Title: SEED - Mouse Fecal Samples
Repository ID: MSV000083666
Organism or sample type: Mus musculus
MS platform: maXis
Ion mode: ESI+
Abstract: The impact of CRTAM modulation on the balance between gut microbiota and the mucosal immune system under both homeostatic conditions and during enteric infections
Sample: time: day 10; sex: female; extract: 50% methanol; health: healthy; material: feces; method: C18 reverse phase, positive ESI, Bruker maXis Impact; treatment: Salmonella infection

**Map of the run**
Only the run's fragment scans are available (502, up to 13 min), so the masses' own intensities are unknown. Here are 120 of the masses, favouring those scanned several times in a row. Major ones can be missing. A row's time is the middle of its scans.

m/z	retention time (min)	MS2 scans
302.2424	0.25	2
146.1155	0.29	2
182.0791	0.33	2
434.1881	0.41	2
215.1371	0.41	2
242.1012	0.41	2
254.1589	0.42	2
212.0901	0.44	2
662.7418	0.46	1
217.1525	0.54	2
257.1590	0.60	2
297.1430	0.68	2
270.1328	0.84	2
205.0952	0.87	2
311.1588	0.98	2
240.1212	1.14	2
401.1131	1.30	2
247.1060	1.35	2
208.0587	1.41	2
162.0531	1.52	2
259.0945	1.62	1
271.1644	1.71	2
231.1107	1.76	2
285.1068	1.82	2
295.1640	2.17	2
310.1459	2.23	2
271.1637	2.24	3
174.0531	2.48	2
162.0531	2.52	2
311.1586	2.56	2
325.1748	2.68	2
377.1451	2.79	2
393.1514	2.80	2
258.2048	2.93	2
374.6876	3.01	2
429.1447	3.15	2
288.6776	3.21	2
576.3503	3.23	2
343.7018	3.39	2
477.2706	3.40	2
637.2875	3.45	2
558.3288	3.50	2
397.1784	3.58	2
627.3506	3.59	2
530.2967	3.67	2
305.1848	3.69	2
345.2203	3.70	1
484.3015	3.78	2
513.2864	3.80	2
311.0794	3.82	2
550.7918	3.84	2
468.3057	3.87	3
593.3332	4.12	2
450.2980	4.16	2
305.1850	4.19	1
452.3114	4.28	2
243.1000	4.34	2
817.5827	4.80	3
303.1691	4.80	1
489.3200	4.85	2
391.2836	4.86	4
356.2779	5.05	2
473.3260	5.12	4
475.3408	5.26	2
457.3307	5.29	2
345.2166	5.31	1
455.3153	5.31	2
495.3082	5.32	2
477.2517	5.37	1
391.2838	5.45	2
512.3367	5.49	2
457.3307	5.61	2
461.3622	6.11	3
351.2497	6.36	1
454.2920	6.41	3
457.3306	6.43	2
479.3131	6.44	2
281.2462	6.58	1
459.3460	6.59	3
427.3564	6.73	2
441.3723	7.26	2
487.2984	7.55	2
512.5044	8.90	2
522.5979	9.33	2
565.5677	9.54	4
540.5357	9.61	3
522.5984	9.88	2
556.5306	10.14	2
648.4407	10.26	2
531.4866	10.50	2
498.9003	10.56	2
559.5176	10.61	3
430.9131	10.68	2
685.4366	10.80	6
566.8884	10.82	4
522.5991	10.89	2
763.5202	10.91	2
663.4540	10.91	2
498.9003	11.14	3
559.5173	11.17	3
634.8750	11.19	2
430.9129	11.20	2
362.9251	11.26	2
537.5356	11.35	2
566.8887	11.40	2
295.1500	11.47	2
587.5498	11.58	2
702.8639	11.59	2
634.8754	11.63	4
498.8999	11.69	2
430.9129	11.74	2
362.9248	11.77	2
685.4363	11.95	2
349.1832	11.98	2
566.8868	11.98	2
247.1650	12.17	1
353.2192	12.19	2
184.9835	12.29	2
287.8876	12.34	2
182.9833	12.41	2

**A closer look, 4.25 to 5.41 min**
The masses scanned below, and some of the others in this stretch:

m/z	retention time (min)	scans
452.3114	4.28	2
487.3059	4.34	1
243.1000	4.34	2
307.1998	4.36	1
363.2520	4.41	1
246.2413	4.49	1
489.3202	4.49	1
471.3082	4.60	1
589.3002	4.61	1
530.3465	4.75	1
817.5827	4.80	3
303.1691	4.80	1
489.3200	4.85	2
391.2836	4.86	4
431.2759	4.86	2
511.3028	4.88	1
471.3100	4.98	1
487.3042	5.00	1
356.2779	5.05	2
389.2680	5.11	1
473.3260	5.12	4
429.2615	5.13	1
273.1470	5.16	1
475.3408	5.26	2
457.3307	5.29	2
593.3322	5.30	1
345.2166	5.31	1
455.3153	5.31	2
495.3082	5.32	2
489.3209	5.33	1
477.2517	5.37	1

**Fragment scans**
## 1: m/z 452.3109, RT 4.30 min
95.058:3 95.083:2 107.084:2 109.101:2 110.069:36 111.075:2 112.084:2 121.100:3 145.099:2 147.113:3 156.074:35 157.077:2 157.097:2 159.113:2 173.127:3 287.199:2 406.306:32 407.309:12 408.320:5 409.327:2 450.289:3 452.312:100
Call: Precursor loses CO2 to 408.320. Low-mass fragments fit 121.100 C9H13+. No formula scored well. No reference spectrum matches.

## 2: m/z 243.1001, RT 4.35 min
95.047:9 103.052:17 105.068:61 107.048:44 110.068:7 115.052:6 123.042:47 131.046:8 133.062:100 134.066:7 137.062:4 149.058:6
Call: Peaks explained: 133.062 C9H9O+, 105.068 C8H9+. Equol, C15H14O3, [M+H]+, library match (level 2). SMILES Oc1ccc(C2COc3cc(O)ccc3C2)cc1. (Phenylpropanoids and polyketides / Isoflavonoids)

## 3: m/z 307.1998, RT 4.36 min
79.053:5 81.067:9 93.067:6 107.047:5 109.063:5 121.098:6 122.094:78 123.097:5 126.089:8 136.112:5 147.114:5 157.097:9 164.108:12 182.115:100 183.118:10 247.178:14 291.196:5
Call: Precursor loses C2H4O2 to 247.178. Peaks explained: 182.115 C10H16NO2+, 122.094 C8H12N+. Ion formula probably C17H27N2O3+. (p = 0.51)

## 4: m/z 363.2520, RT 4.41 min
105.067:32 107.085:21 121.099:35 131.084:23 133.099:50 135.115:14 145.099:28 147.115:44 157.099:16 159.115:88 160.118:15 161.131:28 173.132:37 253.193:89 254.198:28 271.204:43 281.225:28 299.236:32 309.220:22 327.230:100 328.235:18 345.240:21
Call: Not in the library, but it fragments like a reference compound (CC(CCC(=O)O)C1CCC2C3C(O)CC4CC(=O)CCC4(C)C3CCC12C) offset by -28.0313 = -C2H4. So [M+H]+ of C22H34O4. The link is tentative.

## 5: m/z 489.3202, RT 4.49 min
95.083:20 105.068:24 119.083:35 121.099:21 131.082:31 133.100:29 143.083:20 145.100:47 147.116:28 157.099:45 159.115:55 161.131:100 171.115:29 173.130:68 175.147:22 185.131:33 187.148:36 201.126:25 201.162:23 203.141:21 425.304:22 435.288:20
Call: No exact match. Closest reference: Bridgesigenin A, CC1(CO)CC2C3=CCC4C5(C)CCC(O)C(C)(C)C5CCC4(C)C3(C)C3CC2(CC1O)C(=O)O3 ([M+H]+ 487.3418), shifted by +1.9793 (+O -CH2). So [M+H]+ of C29H44O6. The formula is firmer than the structure.

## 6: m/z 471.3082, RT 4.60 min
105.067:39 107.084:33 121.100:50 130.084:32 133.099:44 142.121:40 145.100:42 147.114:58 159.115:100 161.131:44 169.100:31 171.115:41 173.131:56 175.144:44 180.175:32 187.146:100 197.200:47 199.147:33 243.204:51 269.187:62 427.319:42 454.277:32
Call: Precursor loses NH3 to 454.277. Low-mass fragments fit 173.131 C13H17+, 169.100 C13H13+, 161.131 C12H17+, 145.100 C11H13+, 121.100 C9H13+. No formula scored well. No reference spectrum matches.

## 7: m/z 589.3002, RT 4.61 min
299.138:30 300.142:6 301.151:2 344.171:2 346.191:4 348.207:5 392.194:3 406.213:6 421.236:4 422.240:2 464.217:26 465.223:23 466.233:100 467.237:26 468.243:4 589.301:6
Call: Likely formula C33H40N4O6 ([M+H]+, ion C33H41N4O6+). (p = 0.99). Likely class: Tetrapyrroles and derivatives.
Chance of each structure for C33H40N4O6 [M+H]+:
0.12 CC=C1C(=CC2=NC(=Cc3[nH]c(CC4NC(=O)C(CC)=C4C)c(C)c3CCC(=O)O)C(CCC(=O)O)=C2C)NC(=O)C1C (in silico)
0.88 something else

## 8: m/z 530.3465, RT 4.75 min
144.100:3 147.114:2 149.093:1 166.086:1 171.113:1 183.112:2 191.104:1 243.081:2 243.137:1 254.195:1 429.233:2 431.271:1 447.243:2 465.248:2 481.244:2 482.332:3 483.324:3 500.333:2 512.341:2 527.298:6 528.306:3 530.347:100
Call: Precursor loses CH2O to 500.333. Ion formula probably C31H48NO6+. This ion alone may not settle the call.

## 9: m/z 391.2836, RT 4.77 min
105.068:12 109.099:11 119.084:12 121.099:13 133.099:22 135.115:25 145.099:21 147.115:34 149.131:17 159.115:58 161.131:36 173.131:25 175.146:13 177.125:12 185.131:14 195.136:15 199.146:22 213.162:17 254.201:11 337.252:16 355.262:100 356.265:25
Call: Fragments: 355.262 C24H35O2+, 161.131 C12H17+, 159.115 C12H15+, 147.115 C11H15+. Likely formula C24H38O4 ([M+H]+, ion C24H39O4+). (p = 0.81). Likely class: Steroids and steroid derivatives.
Chance of each structure:
0.16 CC(CCC(=O)O)C1CCC2C3CC(=O)C4CC(O)CCC4(C)C3CCC12C as [M+H]+
0.06 3beta,7beta-Dihydroxychol-5-en-24-oic Acid, CC(CCC(=O)O)C1CCC2C3C(O)C=C4CC(O)CCC4(C)C3CCC12C as [M+H]+
0.04 Muricholic acid, CC(CCC(=O)O)C1CCC2C3C(O)C(O)C4CC(O)CCC4(C)C3CCC12C as [M+H-H2O]+
0.04 12alpha-hydroxy-3-oxo-5beta-cholan-24-oate, CC(CCC(=O)O)C1CCC2C3CCC4CC(=O)CCC4(C)C3CC(O)C12C as [M+H]+
0.70 something else

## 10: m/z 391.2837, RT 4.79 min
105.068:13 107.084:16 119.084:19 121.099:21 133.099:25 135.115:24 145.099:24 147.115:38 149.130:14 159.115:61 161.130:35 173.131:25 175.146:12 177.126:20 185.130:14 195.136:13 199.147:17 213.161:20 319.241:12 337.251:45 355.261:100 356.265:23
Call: Fragment formulas: 355.261 C24H35O2+, 337.251 C24H33O+, 159.115 C12H15+, 147.115 C11H15+. Likely formula C24H38O4 ([M+H]+, ion C24H39O4+). (p = 0.81). Likely class: Steroids and steroid derivatives.
Chance of each structure:
0.16 CC(CCC(=O)O)C1CCC2C3CC(=O)C4CC(O)CCC4(C)C3CCC12C as [M+H]+
0.06 3beta,7beta-Dihydroxychol-5-en-24-oic Acid, CC(CCC(=O)O)C1CCC2C3C(O)C=C4CC(O)CCC4(C)C3CCC12C as [M+H]+
0.04 Muricholic acid, CC(CCC(=O)O)C1CCC2C3C(O)C(O)C4CC(O)CCC4(C)C3CCC12C as [M+H-H2O]+
0.04 12alpha-hydroxy-3-oxo-5beta-cholan-24-oate, CC(CCC(=O)O)C1CCC2C3CCC4CC(=O)CCC4(C)C3CC(O)C12C as [M+H]+
0.70 something else

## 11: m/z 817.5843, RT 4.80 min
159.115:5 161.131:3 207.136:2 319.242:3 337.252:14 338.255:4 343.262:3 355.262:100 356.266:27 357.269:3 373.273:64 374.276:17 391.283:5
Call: Fragment formulas: 373.273 C24H37O3+, 355.262 C24H35O2+, 337.252 C24H33O+. The ion is C48H81O10+. (p = 1.00) Likely class: Steroids and steroid derivatives.

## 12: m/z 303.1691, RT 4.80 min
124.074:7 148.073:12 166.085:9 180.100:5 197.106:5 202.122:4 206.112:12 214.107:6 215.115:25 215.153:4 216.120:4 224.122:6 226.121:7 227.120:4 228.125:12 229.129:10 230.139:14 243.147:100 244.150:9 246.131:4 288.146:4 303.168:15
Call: Precursor loses C2H4O2 to 243.147. Fragment formulas: 243.147 C15H19N2O+, 229.129 C14H17N2O+, 215.115 C13H15N2O+, 166.085 C9H12NO2+, 148.073 C9H10NO+, 124.074 C7H10NO+. Tentatively CCC1=C(C)C(=O)NC1=Cc1[nH]c(C)c(CCC(=O)O)c1C or a related isomer (C17H22N2O3, [M+H]+). (p = 0.51). Likely class: Tetrapyrroles and derivatives.
Chance of each structure for C17H22N2O3 [M+H]+:
0.20 CCC1=C(C)C(=O)NC1=Cc1[nH]c(C)c(CCC(=O)O)c1C
0.04 CCC1=C(CC)C(=Cc2[nH]cc(CCC(=O)O)c2C)NC1=O
0.03 CCC1=C(C)C(=O)NC1=Cc1cc(C)c(CCCC(=O)O)[nH]1
0.73 something else

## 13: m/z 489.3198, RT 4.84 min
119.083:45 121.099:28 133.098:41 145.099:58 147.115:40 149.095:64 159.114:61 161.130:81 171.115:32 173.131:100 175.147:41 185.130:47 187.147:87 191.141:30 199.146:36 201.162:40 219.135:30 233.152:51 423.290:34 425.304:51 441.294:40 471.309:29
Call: Fragment formulas: 187.147 C14H19+, 173.131 C13H17+, 161.130 C12H17+. Likely formula C29H44O6 ([M+H]+, ion C29H45O6+). (p = 0.74)

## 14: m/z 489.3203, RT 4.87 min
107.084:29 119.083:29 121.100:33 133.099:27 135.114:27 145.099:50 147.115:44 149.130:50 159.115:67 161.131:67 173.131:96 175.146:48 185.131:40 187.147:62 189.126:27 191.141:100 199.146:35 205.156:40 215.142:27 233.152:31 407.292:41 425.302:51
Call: Likely formula C29H44O6 ([M+H]+, ion C29H45O6+). (p = 0.91).
Chance of each structure for C29H44O6 [M+H]+:
0.16 CC1(C)CCC2(C(=O)O)CCC3=C(CCC4C3(C)CCC3C4(C)CC(O)C(O)C3(C)C(=O)O)C2C1
0.84 something else

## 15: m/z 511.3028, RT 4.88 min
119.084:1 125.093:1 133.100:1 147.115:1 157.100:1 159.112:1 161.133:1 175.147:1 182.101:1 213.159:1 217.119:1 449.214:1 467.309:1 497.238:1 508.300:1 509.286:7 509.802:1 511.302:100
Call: Appears at about the same time as scan 13, and the two masses fit one molecule, C29H44O6, as [M+H]+ there and [M+Na]+ here. So this ion is probably C29H44NaO6+.

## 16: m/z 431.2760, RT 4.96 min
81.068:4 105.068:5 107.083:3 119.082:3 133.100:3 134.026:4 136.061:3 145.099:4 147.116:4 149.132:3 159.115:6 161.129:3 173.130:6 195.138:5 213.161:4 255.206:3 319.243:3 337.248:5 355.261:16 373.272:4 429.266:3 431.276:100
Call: Ion formula probably C24H40NaO5+. (p = 0.89)

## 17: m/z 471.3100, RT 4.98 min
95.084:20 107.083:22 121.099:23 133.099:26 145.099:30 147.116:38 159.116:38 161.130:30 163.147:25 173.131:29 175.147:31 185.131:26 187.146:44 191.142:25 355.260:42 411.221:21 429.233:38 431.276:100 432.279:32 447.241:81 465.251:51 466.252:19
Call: Likely formula C29H42O5 ([M+H]+, ion C29H43O5+). A better scan would help confirm this. (p = 0.78)

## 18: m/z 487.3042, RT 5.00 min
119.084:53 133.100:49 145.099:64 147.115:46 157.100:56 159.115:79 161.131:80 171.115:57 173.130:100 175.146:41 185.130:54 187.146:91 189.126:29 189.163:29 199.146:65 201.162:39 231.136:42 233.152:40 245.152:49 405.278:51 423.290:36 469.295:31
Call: The ion is C29H43O6+. (p = 1.00)

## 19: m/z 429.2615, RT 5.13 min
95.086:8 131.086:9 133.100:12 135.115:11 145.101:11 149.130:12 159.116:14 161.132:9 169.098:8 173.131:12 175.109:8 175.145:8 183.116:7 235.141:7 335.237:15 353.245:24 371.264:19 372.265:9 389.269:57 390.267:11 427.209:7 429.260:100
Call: Ion formula probably C24H38NaO5+. This ion alone may not settle the call. (p = 0.59)

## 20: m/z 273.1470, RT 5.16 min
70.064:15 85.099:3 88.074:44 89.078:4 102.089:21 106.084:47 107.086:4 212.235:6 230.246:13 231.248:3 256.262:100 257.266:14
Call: Low-mass fragments fit 106.084 C4H12NO2+, 88.074 C4H10NO+, 70.064 C4H8N+. No formula scored well. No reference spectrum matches.

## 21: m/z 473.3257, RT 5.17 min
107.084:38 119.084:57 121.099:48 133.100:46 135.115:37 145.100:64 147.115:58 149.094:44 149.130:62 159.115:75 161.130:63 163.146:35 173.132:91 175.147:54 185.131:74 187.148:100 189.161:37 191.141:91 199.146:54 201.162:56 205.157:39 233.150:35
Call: Fragments: 191.141 C13H19O+, 187.148 C14H19+, 173.132 C13H17+. Level 3: related to the [M+H]+ ion of ilexgeninA, CC1CCC2(C(=O)O)CCC3(C)C(=CCC4C5(C)CCC(O)C(C)(C(=O)O)C5CCC43C)C2C1(C)O, with -CH2O (-30.0106 Da). Likely C29H44O5, observed as [M+H]+. The formula is firmer than the structure.

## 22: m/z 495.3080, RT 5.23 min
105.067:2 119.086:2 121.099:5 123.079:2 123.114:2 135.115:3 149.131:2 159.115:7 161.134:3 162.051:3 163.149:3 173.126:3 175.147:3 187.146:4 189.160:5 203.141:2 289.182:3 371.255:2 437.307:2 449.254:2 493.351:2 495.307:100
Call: Likely formula C29H44O5 ([M+Na]+, ion C29H44NaO5+). This ion alone may not settle the call. (p = 0.80)

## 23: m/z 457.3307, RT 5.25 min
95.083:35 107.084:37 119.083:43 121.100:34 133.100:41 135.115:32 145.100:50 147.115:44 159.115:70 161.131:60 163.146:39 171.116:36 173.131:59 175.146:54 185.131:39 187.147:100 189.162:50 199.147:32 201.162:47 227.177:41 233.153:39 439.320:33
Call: Fragments: 187.147 C14H19+, 173.131 C13H17+, 161.131 C12H17+, 159.115 C12H15+. Level 3: related to the [M+H]+ ion of Dumortierigenin, CC1(C)CC(O)C23CC(OC2=O)C2(C)C(=CCC4C5(C)CCC(O)C(C)(C)C5CCC42C)C3C1, with -CH2 (-14.0157 Da). So [M+H]+ of C29H44O4. The formula is firmer than the structure.

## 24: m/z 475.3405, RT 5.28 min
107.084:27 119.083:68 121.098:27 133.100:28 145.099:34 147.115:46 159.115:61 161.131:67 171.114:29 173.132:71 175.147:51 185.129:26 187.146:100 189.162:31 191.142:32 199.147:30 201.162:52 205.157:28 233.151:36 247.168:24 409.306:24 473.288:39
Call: Likely formula C29H46O5 ([M+H]+, ion C29H47O5+). (p = 0.84)

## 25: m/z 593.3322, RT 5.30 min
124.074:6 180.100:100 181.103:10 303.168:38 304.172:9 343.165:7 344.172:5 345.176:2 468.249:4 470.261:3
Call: Fragment formulas: 343.165 C24H23O2+, 303.168 C17H23N2O3+, 180.100 C10H14NO2+, 124.074 C7H10NO+. [M+H]+ of C33H44N4O6; best candidate, uncertain: Urobilinogen, CCC1=C(C)C(Cc2[nH]c(Cc3[nH]c(CC4NC(=O)C(C)=C4CC)c(C)c3CCC(=O)O)c(CCC(=O)O)c2C)NC1=O. (p = 0.65). Likely class: Tetrapyrroles and derivatives.
Chance of each structure for C33H44N4O6 [M+H]+:
0.65 Urobilinogen, CCC1=C(C)C(Cc2[nH]c(Cc3[nH]c(CC4NC(=O)C(C)=C4CC)c(C)c3CCC(=O)O)c(CCC(=O)O)c2C)NC1=O
0.06 CCC1=C(C)C(Cc2[nH]c(Cc3[nH]c(CC4NC(=O)C(CC)=C4C)c(C)c3CCC(=O)O)c(CCC(=O)O)c2C)NC1=O
0.29 something else

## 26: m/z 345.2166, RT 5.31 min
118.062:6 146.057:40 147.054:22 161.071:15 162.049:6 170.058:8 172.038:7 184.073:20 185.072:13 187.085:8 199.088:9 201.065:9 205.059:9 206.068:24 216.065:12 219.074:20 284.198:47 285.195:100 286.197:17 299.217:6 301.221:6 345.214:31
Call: Precursor loses C2H4O2 to 285.195. Peaks explained: 285.195 C18H25N2O+, 284.198 C19H26NO+, 219.074 C11H11N2O3+, 201.065 C11H9N2O2+, 147.054 C8H7N2O+, 146.057 C9H8NO+. Likely formula C20H28N2O3 ([M+H]+, ion C20H29N2O3+). (p = 0.83)

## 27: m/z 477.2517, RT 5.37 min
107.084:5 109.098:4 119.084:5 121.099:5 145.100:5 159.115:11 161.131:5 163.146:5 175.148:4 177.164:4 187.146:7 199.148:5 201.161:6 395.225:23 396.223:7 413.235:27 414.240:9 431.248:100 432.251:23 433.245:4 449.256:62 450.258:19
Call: Precursor loses CO to 449.256, CH2O2 + H2O to 413.235. No formula scored well. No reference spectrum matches.

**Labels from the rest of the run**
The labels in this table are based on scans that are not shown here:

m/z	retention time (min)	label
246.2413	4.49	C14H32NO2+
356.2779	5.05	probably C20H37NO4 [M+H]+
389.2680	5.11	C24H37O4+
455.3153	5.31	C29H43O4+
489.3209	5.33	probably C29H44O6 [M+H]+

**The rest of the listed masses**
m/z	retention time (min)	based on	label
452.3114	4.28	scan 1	unassigned
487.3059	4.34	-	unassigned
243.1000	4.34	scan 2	putatively Equol, C15H14O3 [M+H]+
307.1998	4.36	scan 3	tentatively C17H27N2O3+
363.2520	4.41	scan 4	probably C22H34O4 [M+H]+
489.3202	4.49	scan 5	probably C29H44O6 [M+H]+
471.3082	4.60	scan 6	unassigned
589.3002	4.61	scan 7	probably C33H40N4O6 [M+H]+
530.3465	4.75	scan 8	tentatively C31H48NO6+
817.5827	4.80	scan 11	C48H81O10+
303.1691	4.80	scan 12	tentatively CCC1=C(C)C(=O)NC1=Cc1[nH]c(C)c(CCC(=O)O)c1C or an isomer, C17H22N2O3 [M+H]+
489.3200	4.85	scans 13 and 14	probably C29H44O6 [M+H]+
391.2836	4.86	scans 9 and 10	probably C24H38O4 [M+H]+
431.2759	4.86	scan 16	tentatively C24H40NaO5+
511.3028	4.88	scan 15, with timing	probably [M+Na]+ of the molecule that gives 489.3200 (C29H44O6)
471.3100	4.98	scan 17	probably C29H42O5 [M+H]+
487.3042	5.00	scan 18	C29H43O6+
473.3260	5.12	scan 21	probably C29H44O5 [M+H]+
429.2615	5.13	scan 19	tentatively C24H38NaO5+
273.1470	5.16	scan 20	unassigned
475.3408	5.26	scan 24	probably C29H46O5 [M+H]+
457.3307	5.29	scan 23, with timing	probably [M+H-H2O]+ of the molecule that gives 475.3408 (C29H46O5)
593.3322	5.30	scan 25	tentatively Urobilinogen, C33H44N4O6 [M+H]+
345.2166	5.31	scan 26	probably C20H28N2O3 [M+H]+
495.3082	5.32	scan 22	probably C29H44O5 [M+Na]+
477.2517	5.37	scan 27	unassigned

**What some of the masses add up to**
- At 4.85 min, 2 masses probably come from one molecule, C29H44O6: 489.3200 [M+H]+ and 511.3028 [M+Na]+.
- At 5.26 min, 2 masses probably come from one molecule, C29H46O5: 475.3408 [M+H]+ and 457.3307 [M+H-H2O]+.